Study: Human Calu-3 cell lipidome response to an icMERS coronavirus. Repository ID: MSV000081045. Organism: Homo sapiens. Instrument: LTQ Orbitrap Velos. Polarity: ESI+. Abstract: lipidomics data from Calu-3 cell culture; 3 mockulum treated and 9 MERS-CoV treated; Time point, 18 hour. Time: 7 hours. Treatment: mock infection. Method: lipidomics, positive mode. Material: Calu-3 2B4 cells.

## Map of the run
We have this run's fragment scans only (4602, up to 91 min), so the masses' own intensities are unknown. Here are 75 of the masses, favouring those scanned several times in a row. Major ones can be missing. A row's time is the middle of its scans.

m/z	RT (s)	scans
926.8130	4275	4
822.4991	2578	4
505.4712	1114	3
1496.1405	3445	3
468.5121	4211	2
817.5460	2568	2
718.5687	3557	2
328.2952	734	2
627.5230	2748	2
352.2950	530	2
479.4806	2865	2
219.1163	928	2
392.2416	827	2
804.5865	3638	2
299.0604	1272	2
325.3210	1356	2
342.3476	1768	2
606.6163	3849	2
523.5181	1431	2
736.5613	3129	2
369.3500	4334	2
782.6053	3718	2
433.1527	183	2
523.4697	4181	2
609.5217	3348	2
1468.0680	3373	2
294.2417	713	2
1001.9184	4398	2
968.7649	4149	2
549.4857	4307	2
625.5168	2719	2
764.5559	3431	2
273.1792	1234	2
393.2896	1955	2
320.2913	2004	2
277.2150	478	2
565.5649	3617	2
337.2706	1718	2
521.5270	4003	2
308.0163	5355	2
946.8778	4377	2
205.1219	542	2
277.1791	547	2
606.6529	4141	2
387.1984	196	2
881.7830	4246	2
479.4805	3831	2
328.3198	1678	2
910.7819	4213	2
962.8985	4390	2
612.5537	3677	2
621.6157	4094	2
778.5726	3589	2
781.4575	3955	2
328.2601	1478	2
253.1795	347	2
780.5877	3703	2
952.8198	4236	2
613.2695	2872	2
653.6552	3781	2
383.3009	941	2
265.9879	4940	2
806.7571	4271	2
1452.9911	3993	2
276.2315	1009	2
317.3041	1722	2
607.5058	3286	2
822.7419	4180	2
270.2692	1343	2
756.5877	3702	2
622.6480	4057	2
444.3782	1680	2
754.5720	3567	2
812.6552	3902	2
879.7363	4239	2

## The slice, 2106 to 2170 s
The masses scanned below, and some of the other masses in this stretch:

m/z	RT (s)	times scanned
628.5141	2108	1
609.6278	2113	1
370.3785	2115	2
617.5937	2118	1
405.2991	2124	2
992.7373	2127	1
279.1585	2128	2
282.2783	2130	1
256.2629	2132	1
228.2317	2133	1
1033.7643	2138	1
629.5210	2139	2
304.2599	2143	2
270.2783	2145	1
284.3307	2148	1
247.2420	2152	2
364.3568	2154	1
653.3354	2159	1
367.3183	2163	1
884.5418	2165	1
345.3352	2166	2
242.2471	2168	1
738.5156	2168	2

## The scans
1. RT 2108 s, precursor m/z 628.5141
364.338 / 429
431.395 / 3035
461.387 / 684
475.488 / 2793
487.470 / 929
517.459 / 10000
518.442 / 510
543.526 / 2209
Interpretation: Likely inorganic or metal-containing ion. A better scan would help confirm this. Confidence 0.61.

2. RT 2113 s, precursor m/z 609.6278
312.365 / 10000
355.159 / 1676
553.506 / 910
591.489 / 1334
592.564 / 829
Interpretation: Likely siloxane background ion. A better scan would help confirm this. Confidence 0.93.

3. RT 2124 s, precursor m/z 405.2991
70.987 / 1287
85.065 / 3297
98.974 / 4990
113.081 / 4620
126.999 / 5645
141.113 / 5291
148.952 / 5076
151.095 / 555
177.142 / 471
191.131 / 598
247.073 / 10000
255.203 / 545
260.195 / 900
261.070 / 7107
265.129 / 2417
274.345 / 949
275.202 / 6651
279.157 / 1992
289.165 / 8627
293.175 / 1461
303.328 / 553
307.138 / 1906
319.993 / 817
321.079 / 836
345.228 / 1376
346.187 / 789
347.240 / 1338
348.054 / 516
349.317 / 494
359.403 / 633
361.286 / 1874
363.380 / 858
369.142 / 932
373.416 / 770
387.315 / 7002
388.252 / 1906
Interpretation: Best ion formula, uncertain: C25H41O4+. A better scan would help confirm this. Much of the strong signal is not assigned to this ion.

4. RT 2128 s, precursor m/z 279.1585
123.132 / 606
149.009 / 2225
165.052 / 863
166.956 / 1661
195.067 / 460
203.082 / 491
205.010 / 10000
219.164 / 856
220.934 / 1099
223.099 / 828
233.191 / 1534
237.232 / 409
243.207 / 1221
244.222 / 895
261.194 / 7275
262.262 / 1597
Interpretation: Best ion formula, uncertain: C16H23O4+. A better scan would help confirm this. Much of the strong signal is not assigned to this ion.

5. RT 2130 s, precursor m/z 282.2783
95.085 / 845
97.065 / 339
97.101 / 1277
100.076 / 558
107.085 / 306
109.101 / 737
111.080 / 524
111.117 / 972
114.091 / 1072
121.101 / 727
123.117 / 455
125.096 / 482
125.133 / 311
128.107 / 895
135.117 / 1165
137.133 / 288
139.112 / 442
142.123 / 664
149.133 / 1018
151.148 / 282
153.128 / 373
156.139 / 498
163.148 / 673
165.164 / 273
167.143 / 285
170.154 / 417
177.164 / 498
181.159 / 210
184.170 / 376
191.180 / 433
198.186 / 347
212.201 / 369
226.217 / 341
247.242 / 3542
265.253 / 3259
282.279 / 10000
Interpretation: A weak lead: FA 18:1 amide, C18H35NO, [M+H]+. Confidence 0.61.
Peak formulas, by exact mass:
95.085 C7H11+
97.065 C6H9O+
97.101 C7H13+
100.076 C5H10NO+
107.085 C8H11+
109.101 C8H13+
111.080 C7H11O+
111.117 C8H15+
114.091 C6H12NO+
121.101 C9H13+
123.117 C9H15+
125.096 C8H13O+
125.133 C9H17+
128.107 C7H14NO+
135.117 C10H15+
137.133 C10H17+
139.112 C9H15O+
142.123 C8H16NO+
149.133 C11H17+
151.148 C11H19+
153.128 C10H17O+
156.139 C9H18NO+
165.164 C12H21+
167.143 C11H19O+
170.154 C10H20NO+
181.159 C12H21O+
184.170 C11H22NO+ (C7H14 lost)
198.186 C12H24NO+ (C6H12 lost)
212.201 C13H26NO+ (C5H10 lost)
226.217 C14H28NO+ (C4H8 lost)
247.242 C18H31+ (H2O + NH3 lost)
265.253 C18H33O+ (NH3 lost)
282.279 C18H36NO+ precursor

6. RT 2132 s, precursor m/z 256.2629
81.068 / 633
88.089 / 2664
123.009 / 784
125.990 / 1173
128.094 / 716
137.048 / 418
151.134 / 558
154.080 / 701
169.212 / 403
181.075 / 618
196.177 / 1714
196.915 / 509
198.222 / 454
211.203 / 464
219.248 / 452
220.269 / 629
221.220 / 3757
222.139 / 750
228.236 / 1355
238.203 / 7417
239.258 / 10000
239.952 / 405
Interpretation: Best ion formula, uncertain: C16H34NO+. A better scan would help confirm this. Much of the strong signal is not assigned to this ion.

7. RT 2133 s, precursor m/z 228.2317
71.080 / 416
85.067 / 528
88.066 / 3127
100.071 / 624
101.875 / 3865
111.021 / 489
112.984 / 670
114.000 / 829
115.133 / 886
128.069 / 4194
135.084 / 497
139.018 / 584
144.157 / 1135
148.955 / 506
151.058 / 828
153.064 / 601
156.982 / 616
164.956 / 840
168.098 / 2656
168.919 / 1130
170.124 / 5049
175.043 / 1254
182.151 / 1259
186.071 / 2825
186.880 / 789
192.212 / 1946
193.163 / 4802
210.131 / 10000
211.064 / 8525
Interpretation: Best ion formula, uncertain: C14H30NO+. A better scan would help confirm this. Much of the strong signal is not assigned to this ion.

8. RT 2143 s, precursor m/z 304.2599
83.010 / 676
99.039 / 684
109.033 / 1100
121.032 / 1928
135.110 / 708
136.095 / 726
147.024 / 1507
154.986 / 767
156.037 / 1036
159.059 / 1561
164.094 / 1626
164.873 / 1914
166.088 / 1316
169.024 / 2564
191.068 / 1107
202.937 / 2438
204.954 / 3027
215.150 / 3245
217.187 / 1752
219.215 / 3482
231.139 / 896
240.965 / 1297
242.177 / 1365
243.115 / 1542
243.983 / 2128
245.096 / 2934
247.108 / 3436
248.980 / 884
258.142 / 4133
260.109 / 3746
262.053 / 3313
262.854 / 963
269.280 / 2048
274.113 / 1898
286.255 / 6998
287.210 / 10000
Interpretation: Ion formula C18H35NNaO+; adduct and structure open. Another ion of the same compound would help confirm this. Much of the strong signal is not assigned to this ion.

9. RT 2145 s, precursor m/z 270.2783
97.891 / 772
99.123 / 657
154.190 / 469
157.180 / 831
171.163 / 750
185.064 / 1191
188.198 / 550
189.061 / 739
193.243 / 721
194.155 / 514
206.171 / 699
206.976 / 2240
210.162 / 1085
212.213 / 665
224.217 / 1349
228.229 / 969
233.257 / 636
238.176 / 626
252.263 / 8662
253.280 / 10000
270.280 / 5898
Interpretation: Best ion formula, uncertain: C17H36NO+. Much of the strong signal is not assigned to this ion.

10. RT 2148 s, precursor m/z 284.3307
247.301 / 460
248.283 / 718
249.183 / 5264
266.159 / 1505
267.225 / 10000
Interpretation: Best ion formula, uncertain: C19H42N+. Much of the strong signal is not assigned to this ion.

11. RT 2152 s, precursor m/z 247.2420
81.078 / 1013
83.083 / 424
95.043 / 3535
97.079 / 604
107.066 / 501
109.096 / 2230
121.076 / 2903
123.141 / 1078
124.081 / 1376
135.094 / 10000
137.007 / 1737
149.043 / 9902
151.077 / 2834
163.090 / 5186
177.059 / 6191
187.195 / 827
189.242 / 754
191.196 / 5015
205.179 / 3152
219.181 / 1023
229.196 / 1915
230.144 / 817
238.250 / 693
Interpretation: Ion formula C18H31+; adduct and structure open. A better scan would help confirm this. Much of the strong signal is not assigned to this ion.

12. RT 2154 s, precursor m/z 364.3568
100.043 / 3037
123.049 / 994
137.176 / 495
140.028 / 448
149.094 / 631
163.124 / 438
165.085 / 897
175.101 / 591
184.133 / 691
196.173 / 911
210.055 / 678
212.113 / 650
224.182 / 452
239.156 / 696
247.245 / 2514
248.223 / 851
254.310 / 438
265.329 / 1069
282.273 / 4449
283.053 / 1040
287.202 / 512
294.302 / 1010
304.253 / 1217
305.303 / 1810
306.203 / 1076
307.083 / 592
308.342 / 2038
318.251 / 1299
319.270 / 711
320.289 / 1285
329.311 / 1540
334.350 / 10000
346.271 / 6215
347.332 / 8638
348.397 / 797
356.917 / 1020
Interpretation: Best ion formula, uncertain: C24H46NO+. A better scan would help confirm this.

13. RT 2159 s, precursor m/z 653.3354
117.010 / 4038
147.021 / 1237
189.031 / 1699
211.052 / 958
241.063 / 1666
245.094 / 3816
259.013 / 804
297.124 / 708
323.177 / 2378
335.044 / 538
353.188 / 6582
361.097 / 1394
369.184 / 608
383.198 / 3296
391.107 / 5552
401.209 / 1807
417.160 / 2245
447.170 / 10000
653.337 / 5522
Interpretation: Best ion formula, uncertain: C34H55O8P2+. Confidence 0.57.
Peak formulas, by exact mass:
147.021 C5H8O3P+
189.031 C7H10O4P+
211.052 C10H12O3P+
241.063 C11H14O4P+
245.094 C11H18O4P+
259.013 C6H13O7P2+
297.124 C15H22O4P+
323.177 C18H28O3P+
335.044 C12H17O7P2+
353.188 C19H30O4P+
361.097 C15H23O6P2+
383.198 C20H32O5P+
391.107 C16H25O7P2+
417.160 C19H31O6P2+
447.170 C20H33O7P2+
653.337 C34H55O8P2+ precursor

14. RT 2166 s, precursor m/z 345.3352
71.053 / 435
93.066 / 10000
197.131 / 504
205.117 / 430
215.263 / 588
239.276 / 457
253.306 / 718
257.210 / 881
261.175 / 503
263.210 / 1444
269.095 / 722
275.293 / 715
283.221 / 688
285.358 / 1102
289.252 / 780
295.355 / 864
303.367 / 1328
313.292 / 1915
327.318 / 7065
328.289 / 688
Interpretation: Best ion formula, uncertain: C21H45O3+. A better scan would help confirm this. Much of the strong signal is not assigned to this ion.

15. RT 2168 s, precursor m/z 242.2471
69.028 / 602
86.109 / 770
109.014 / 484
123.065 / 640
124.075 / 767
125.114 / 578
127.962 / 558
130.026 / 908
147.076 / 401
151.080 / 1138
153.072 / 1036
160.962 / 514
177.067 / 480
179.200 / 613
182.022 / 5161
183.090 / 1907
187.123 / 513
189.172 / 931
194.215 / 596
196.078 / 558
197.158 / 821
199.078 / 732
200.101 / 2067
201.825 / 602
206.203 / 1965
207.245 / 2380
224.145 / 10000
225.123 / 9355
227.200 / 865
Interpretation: Best ion formula, uncertain: C15H32NO+. A better scan would help confirm this. Much of the strong signal is not assigned to this ion.

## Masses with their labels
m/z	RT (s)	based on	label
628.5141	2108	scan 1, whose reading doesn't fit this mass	unlabelled
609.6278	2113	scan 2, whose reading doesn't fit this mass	unlabelled
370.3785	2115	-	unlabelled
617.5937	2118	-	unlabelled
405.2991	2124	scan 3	tentatively C25H41O4+ (the spectrum may be mixed)
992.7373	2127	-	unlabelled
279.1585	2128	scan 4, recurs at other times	tentatively C16H23O4+ (the spectrum may be mixed) (perhaps background, or a peak's tail)
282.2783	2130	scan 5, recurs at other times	tentatively FA 18:1 amide, C18H35NO [M+H]+, usually a lab contaminant (perhaps background, or a peak's tail)
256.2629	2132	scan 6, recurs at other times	tentatively C16H34NO+ (the spectrum may be mixed) (perhaps background, or a peak's tail)
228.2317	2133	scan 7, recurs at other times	tentatively C14H30NO+ (the spectrum may be mixed) (perhaps background, or a peak's tail)
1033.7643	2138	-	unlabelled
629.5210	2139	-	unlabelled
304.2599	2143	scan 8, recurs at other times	probably C18H35NNaO+ (the spectrum may be mixed) (perhaps background, or a peak's tail)
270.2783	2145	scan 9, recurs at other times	tentatively C17H36NO+ (the spectrum may be mixed) (perhaps background, or a peak's tail)
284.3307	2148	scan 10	tentatively C19H42N+ (the spectrum may be mixed)
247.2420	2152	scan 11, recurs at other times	probably C18H31+ (the spectrum may be mixed) (perhaps background, or a peak's tail)
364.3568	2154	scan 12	tentatively C24H46NO+
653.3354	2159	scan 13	tentatively C34H55O8P2+
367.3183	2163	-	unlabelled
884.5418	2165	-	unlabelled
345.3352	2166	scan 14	tentatively C21H45O3+ (the spectrum may be mixed)
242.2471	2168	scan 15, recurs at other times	tentatively C15H32NO+ (the spectrum may be mixed) (perhaps background, or a peak's tail)
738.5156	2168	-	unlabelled